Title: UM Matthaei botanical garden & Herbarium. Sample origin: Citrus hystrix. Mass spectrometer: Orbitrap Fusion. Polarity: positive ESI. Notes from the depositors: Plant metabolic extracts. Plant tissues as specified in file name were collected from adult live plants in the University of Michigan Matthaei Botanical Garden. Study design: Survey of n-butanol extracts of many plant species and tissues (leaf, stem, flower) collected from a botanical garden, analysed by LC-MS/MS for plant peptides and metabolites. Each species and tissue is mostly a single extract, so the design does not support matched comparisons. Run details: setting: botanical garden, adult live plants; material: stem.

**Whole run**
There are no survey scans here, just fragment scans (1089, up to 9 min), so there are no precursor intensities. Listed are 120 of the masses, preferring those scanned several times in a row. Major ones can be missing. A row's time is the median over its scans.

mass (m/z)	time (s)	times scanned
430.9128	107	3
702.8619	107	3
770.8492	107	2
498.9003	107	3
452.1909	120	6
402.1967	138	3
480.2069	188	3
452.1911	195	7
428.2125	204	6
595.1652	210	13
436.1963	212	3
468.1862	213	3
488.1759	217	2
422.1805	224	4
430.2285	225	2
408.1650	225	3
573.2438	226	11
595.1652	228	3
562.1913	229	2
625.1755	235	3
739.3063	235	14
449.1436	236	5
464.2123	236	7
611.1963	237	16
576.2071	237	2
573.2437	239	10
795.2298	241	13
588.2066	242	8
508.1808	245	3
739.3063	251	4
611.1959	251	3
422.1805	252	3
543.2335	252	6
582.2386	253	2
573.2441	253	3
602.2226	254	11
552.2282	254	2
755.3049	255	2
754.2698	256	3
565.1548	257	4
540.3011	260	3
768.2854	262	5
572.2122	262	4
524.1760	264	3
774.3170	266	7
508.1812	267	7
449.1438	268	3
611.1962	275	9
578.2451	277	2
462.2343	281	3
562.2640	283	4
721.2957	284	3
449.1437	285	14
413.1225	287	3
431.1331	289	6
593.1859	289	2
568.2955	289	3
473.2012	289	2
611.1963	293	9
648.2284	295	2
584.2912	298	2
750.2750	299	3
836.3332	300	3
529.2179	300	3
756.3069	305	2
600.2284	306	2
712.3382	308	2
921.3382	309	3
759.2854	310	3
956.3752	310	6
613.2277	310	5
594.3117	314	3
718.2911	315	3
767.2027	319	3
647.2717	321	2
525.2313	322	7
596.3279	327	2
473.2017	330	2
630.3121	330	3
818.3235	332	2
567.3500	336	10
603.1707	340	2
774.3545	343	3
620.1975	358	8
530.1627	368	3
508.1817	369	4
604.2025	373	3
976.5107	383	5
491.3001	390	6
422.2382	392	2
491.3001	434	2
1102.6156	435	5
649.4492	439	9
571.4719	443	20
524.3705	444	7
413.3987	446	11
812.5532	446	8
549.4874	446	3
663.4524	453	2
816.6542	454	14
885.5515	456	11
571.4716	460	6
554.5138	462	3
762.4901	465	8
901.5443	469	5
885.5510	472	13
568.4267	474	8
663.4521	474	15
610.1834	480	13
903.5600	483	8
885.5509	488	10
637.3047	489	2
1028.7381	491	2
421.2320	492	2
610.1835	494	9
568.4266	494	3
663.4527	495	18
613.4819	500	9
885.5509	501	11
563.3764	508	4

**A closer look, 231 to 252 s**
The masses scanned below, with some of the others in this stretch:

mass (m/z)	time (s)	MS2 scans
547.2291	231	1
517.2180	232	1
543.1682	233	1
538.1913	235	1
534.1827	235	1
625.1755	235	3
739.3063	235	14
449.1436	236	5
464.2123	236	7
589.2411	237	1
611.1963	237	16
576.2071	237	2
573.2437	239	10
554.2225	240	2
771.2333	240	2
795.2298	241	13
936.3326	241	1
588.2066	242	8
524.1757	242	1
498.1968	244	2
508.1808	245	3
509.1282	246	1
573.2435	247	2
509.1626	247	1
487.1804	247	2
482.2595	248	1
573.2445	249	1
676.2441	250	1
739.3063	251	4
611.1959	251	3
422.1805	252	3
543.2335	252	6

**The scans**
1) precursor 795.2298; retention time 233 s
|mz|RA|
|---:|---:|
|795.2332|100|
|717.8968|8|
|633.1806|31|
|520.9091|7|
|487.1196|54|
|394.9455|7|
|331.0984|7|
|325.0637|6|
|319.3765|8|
Likely formula C34H44O20 ([M+Na]+, ion C34H44NaO20+).
Ranked candidates for C34H44O20 [M+Na]+: COc1cc(C2Oc3cc(O)cc(OC4OC(CO)C(O)C(O)C4O)c3C=C2OC2OC(COC3OC(C)C(O)C(O)C3O)C(O)C(O)C2O)ccc1O 8%; COc1cc(C2CC(=O)c3c(O)cc(OC4OC(CO)C(O)C(O)C4O)cc3O2)ccc1OC1OC(COC2OC(C)C(O)C(O)C2O)C(O)C(O)C1O 4%; not listed 88%
Annotated peaks: 487.1196: C22H24NaO11+; 795.2332: precursor

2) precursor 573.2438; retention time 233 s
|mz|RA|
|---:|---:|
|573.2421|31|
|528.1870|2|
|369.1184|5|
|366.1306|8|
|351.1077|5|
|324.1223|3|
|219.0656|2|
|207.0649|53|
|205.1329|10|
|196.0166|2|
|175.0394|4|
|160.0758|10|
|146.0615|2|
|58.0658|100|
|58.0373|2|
Likely formula C29H36N2O10 ([M+H]+, ion C29H37N2O10+).
Ranked candidates for C29H36N2O10 [M+H]+: COc1cc(C=CC(=O)OCC2OC(Oc3ccc4[nH]cc(CCN(C)C)c4c3)C(O)C(O)C2O)cc(OC)c1O (in silico) 9%; COc1cc(C=CC(=O)Oc2cccc3[nH]cc(CCN(C)C)c23)cc(OC)c1OC1OC(CO)C(O)C(O)C1O (in silico) 6%; not listed 85%
Annotated peaks: 58.0658: C3H8N+; 160.0758: C10H10NO+; 205.1329: C12H17N2O+; 207.0649: C11H11O4+; 351.1077: C17H19O8+; 369.1184: C17H21O9+; 573.2421: precursor

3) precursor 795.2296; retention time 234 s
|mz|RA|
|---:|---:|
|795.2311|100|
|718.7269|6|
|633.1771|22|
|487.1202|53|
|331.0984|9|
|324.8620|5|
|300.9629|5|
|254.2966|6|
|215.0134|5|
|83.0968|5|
Likely formula C34H44O20 ([M+Na]+, ion C34H44NaO20+). Likely class: Flavonoids.
Ranked candidates for C34H44O20 [M+Na]+: COc1cc(C2Oc3cc(O)cc(OC4OC(CO)C(O)C(O)C4O)c3C=C2OC2OC(COC3OC(C)C(O)C(O)C3O)C(O)C(O)C2O)ccc1O 8%; COc1cc(C2CC(=O)c3c(O)cc(OC4OC(CO)C(O)C(O)C4O)cc3O2)ccc1OC1OC(COC2OC(C)C(O)C(O)C2O)C(O)C(O)C1O 4%; not listed 88%
Annotated peaks: 487.1202: C22H24NaO11+; 633.1771: C28H34NaO15+; 795.2311: precursor

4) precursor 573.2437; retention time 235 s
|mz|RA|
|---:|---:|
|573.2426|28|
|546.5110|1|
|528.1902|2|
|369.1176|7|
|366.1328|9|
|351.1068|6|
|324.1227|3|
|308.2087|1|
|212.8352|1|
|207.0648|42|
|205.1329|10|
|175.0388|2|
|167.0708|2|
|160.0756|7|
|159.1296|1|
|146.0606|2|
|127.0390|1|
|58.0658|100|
Likely formula C29H36N2O10 ([M+H]+, ion C29H37N2O10+). Likely class: Organooxygen compounds.
Ranked candidates for C29H36N2O10 [M+H]+: COc1cc(C=CC(=O)OCC2OC(Oc3ccc4[nH]cc(CCN(C)C)c4c3)C(O)C(O)C2O)cc(OC)c1O (in silico) 9%; COc1cc(C=CC(=O)Oc2cccc3[nH]cc(CCN(C)C)c23)cc(OC)c1OC1OC(CO)C(O)C(O)C1O (in silico) 6%; not listed 85%
Annotated peaks: 58.0658: C3H8N+; 160.0756: C10H10NO+; 205.1329: C12H17N2O+; 207.0648: C11H11O4+; 351.1068: C17H19O8+; 366.1328: C21H20NO5+; 369.1176: C17H21O9+; 573.2426: precursor

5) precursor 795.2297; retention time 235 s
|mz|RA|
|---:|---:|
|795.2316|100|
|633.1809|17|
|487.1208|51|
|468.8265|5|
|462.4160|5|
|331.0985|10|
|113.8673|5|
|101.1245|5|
Likely formula C34H44O20 ([M+Na]+, ion C34H44NaO20+).
Ranked candidates for C34H44O20 [M+Na]+: COc1cc(C2Oc3cc(O)cc(OC4OC(CO)C(O)C(O)C4O)c3C=C2OC2OC(COC3OC(C)C(O)C(O)C3O)C(O)C(O)C2O)ccc1O 8%; COc1cc(C2CC(=O)c3c(O)cc(OC4OC(CO)C(O)C(O)C4O)cc3O2)ccc1OC1OC(COC2OC(C)C(O)C(O)C2O)C(O)C(O)C1O 4%; not listed 88%
Annotated peaks: 331.0985: C12H20NaO9+; 487.1208: C22H24NaO11+; 633.1809: C30H33O15+; 795.2316: precursor

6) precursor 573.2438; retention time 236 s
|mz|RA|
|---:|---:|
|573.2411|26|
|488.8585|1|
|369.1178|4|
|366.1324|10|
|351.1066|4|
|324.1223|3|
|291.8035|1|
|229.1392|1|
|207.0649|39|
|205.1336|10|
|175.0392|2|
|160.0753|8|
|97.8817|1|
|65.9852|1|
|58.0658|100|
Likely formula C29H36N2O10 ([M+H]+, ion C29H37N2O10+).
Ranked candidates for C29H36N2O10 [M+H]+: COc1cc(C=CC(=O)OCC2OC(Oc3ccc4[nH]cc(CCN(C)C)c4c3)C(O)C(O)C2O)cc(OC)c1O (in silico) 9%; COc1cc(C=CC(=O)Oc2cccc3[nH]cc(CCN(C)C)c23)cc(OC)c1OC1OC(CO)C(O)C(O)C1O (in silico) 6%; not listed 85%
Annotated peaks: 58.0658: C3H8N+; 160.0753: C10H10NO+; 205.1336: C12H17N2O+; 207.0649: C11H11O4+; 366.1324: C21H20NO5+; 573.2411: precursor

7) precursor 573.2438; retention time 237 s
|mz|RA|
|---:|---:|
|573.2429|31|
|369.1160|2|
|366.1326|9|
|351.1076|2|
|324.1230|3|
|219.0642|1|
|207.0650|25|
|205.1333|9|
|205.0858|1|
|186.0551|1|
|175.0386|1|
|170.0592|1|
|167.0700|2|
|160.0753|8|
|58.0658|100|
Likely formula C29H36N2O10 ([M+H]+, ion C29H37N2O10+).
Ranked candidates for C29H36N2O10 [M+H]+: COc1cc(C=CC(=O)OCC2OC(Oc3ccc4[nH]cc(CCN(C)C)c4c3)C(O)C(O)C2O)cc(OC)c1O (in silico) 9%; COc1cc(C=CC(=O)Oc2cccc3[nH]cc(CCN(C)C)c23)cc(OC)c1OC1OC(CO)C(O)C(O)C1O (in silico) 6%; not listed 85%
Annotated peaks: 58.0658: C3H8N+; 160.0753: C10H10NO+; 205.1333: C12H17N2O+; 207.0650: C11H11O4+; 366.1326: C21H20NO5+; 573.2429: precursor

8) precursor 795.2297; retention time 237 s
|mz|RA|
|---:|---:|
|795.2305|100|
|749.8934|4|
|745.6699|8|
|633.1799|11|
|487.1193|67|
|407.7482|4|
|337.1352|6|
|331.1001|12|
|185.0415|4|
Likely formula C34H44O20 ([M+Na]+, ion C34H44NaO20+). Likely class: Flavonoids.
Ranked candidates for C34H44O20 [M+Na]+: COc1cc(C2Oc3cc(O)cc(OC4OC(CO)C(O)C(O)C4O)c3C=C2OC2OC(COC3OC(C)C(O)C(O)C3O)C(O)C(O)C2O)ccc1O 8%; COc1cc(C2CC(=O)c3c(O)cc(OC4OC(CO)C(O)C(O)C4O)cc3O2)ccc1OC1OC(COC2OC(C)C(O)C(O)C2O)C(O)C(O)C1O 4%; not listed 88%
Annotated peaks: 185.0415: C6H10NaO5+; 331.1001: C12H20NaO9+; 487.1193: C22H24NaO11+; 795.2305: precursor

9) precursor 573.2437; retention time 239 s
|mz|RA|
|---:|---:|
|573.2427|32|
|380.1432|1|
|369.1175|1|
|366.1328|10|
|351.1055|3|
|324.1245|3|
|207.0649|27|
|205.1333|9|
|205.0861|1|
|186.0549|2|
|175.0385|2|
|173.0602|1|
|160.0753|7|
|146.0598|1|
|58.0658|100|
Likely formula C29H36N2O10 ([M+H]+, ion C29H37N2O10+).
Ranked candidates for C29H36N2O10 [M+H]+: COc1cc(C=CC(=O)OCC2OC(Oc3ccc4[nH]cc(CCN(C)C)c4c3)C(O)C(O)C2O)cc(OC)c1O (in silico) 9%; COc1cc(C=CC(=O)Oc2cccc3[nH]cc(CCN(C)C)c23)cc(OC)c1OC1OC(CO)C(O)C(O)C1O (in silico) 6%; not listed 85%
Annotated peaks: 58.0658: C3H8N+; 160.0753: C10H10NO+; 205.1333: C12H17N2O+; 207.0649: C11H11O4+; 366.1328: C21H20NO5+; 573.2427: precursor

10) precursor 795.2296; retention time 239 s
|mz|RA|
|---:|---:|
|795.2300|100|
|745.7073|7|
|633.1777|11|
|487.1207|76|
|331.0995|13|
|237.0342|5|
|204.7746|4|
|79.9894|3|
Likely formula C34H44O20 ([M+Na]+, ion C34H44NaO20+).
Ranked candidates for C34H44O20 [M+Na]+: COc1cc(C2Oc3cc(O)cc(OC4OC(CO)C(O)C(O)C4O)c3C=C2OC2OC(COC3OC(C)C(O)C(O)C3O)C(O)C(O)C2O)ccc1O 8%; COc1cc(C2CC(=O)c3c(O)cc(OC4OC(CO)C(O)C(O)C4O)cc3O2)ccc1OC1OC(COC2OC(C)C(O)C(O)C2O)C(O)C(O)C1O 4%; not listed 88%
Annotated peaks: 331.0995: C12H20NaO9+; 487.1207: C22H24NaO11+; 633.1777: C28H34NaO15+; 795.2300: precursor

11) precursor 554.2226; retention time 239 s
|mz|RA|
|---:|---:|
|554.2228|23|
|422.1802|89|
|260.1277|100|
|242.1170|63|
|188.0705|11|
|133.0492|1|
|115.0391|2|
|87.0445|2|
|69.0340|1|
Ion formula C26H36NO12+; adduct and structure open.
Annotated peaks: 188.0705: C11H10NO2+; 242.1170: C15H16NO2+; 260.1277: C15H18NO3+; 422.1802: C21H28NO8+; 554.2228: precursor

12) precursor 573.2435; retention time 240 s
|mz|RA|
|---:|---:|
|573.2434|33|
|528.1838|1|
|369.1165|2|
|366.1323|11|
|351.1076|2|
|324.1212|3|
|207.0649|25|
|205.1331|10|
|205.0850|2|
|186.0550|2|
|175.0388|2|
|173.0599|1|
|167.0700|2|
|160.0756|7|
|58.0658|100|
Likely formula C29H36N2O10 ([M+H]+, ion C29H37N2O10+).
Ranked candidates for C29H36N2O10 [M+H]+: COc1cc(C=CC(=O)OCC2OC(Oc3ccc4[nH]cc(CCN(C)C)c4c3)C(O)C(O)C2O)cc(OC)c1O (in silico) 9%; COc1cc(C=CC(=O)Oc2cccc3[nH]cc(CCN(C)C)c23)cc(OC)c1OC1OC(CO)C(O)C(O)C1O (in silico) 6%; not listed 85%
Annotated peaks: 58.0658: C3H8N+; 160.0756: C10H10NO+; 205.1331: C12H17N2O+; 207.0649: C11H11O4+; 366.1323: C21H20NO5+; 573.2434: precursor

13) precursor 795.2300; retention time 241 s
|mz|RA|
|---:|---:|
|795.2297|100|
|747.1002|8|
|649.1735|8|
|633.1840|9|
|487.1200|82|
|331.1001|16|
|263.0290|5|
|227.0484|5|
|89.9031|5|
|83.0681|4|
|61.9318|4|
Likely formula C34H44O20 ([M+Na]+, ion C34H44NaO20+).
Ranked candidates for C34H44O20 [M+Na]+: COc1cc(C2Oc3cc(O)cc(OC4OC(CO)C(O)C(O)C4O)c3C=C2OC2OC(COC3OC(C)C(O)C(O)C3O)C(O)C(O)C2O)ccc1O 8%; COc1cc(C2CC(=O)c3c(O)cc(OC4OC(CO)C(O)C(O)C4O)cc3O2)ccc1OC1OC(COC2OC(C)C(O)C(O)C2O)C(O)C(O)C1O 4%; not listed 88%
Annotated peaks: 331.1001: C12H20NaO9+; 487.1200: C22H24NaO11+; 649.1735: C28H34NaO16+; 795.2297: precursor

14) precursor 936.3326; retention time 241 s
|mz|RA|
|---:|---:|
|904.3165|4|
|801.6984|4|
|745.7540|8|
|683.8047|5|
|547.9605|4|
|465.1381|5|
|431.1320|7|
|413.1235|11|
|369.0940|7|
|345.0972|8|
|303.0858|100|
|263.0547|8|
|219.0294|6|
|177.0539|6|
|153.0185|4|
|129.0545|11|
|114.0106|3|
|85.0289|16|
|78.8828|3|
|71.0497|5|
Likely formula C40H54O24 ([M+NH4]+, ion C40H58NO24+).
Annotated peaks: 71.0497: C4H7O+; 85.0289: C4H5O2+; 129.0545: C6H9O3+; 153.0185: C7H5O4+; 177.0539: C10H9O3+; 219.0294: C11H7O5+; 263.0547: C13H11O6+; 303.0858: C16H15O6+; 345.0972: C18H17O7+; 413.1235: C22H21O8+; 431.1320: C22H23O9+; 465.1381: C22H25O11+

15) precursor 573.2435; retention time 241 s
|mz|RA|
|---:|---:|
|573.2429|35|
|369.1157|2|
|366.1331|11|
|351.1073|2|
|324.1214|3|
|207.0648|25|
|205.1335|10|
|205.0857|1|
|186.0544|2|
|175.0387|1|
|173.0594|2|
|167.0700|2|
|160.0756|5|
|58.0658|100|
Likely formula C29H36N2O10 ([M+H]+, ion C29H37N2O10+).
Ranked candidates for C29H36N2O10 [M+H]+: COc1cc(C=CC(=O)OCC2OC(Oc3ccc4[nH]cc(CCN(C)C)c4c3)C(O)C(O)C2O)cc(OC)c1O (in silico) 9%; COc1cc(C=CC(=O)Oc2cccc3[nH]cc(CCN(C)C)c23)cc(OC)c1OC1OC(CO)C(O)C(O)C1O (in silico) 6%; not listed 85%
Annotated peaks: 58.0658: C3H8N+; 160.0756: C10H10NO+; 205.1335: C12H17N2O+; 207.0648: C11H11O4+; 366.1331: C21H20NO5+; 573.2429: precursor

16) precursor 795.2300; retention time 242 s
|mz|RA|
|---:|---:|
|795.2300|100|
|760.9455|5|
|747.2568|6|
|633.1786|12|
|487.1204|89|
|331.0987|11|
Likely formula C34H44O20 ([M+Na]+, ion C34H44NaO20+).
Ranked candidates for C34H44O20 [M+Na]+: COc1cc(C2Oc3cc(O)cc(OC4OC(CO)C(O)C(O)C4O)c3C=C2OC2OC(COC3OC(C)C(O)C(O)C3O)C(O)C(O)C2O)ccc1O 8%; COc1cc(C2CC(=O)c3c(O)cc(OC4OC(CO)C(O)C(O)C4O)cc3O2)ccc1OC1OC(COC2OC(C)C(O)C(O)C2O)C(O)C(O)C1O 4%; not listed 88%
Annotated peaks: 331.0987: C12H20NaO9+; 487.1204: C22H24NaO11+; 633.1786: C28H34NaO15+; 795.2300: precursor

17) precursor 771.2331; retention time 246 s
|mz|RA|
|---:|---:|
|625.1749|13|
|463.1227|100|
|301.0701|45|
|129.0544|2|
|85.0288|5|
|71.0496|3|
Likely formula C34H42O20 ([M+H]+, ion C34H43O20+). Likely class: Flavonoids.
Annotated peaks: 85.0288: C4H5O2+; 301.0701: C16H13O6+; 463.1227: C22H23O11+; 625.1749: C28H33O16+

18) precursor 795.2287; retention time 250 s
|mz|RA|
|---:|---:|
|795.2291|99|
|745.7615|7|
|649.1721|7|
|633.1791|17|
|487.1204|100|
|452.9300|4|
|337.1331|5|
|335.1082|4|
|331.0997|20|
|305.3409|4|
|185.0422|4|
Likely formula C34H44O20 ([M+Na]+, ion C34H44NaO20+). Likely class: Flavonoids.
Ranked candidates for C34H44O20 [M+Na]+: COc1cc(C2Oc3cc(O)cc(OC4OC(CO)C(O)C(O)C4O)c3C=C2OC2OC(COC3OC(C)C(O)C(O)C3O)C(O)C(O)C2O)ccc1O 8%; COc1cc(C2CC(=O)c3c(O)cc(OC4OC(CO)C(O)C(O)C4O)cc3O2)ccc1OC1OC(COC2OC(C)C(O)C(O)C2O)C(O)C(O)C1O 4%; not listed 88%
Annotated peaks: 331.0997: C12H20NaO9+; 487.1204: C22H24NaO11+; 633.1791: C28H34NaO15+; 649.1721: C28H34NaO16+; 795.2291: precursor

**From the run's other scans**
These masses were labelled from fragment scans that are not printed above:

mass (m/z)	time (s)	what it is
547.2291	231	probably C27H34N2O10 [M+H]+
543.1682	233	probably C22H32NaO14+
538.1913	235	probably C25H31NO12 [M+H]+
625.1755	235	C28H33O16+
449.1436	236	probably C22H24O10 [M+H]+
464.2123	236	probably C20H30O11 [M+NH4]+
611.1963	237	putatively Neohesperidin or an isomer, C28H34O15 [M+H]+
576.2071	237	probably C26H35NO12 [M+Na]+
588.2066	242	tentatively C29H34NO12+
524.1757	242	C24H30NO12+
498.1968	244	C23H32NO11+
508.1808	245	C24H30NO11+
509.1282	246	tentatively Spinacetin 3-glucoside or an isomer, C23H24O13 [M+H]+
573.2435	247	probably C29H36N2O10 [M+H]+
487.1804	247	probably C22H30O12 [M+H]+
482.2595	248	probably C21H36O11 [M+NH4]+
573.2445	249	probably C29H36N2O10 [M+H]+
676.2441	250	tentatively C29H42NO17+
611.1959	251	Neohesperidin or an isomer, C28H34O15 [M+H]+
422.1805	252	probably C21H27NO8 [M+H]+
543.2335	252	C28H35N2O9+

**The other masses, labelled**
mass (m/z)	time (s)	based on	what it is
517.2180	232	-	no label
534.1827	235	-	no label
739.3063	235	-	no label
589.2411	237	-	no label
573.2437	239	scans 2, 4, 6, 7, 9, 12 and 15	probably C29H36N2O10 [M+H]+
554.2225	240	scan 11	C26H36NO12+
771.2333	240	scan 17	probably C34H42O20 [M+H]+
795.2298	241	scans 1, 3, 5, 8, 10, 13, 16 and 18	probably C34H44O20 [M+Na]+
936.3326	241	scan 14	probably C40H54O24 [M+NH4]+
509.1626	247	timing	probably [M+Na]+ of the molecule that gives 487.1804 (C22H30O12)
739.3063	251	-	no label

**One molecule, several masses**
- At 247 s, 2 masses probably come from one molecule, C22H30O12: 487.1804 [M+H]+ and 509.1626 [M+Na]+.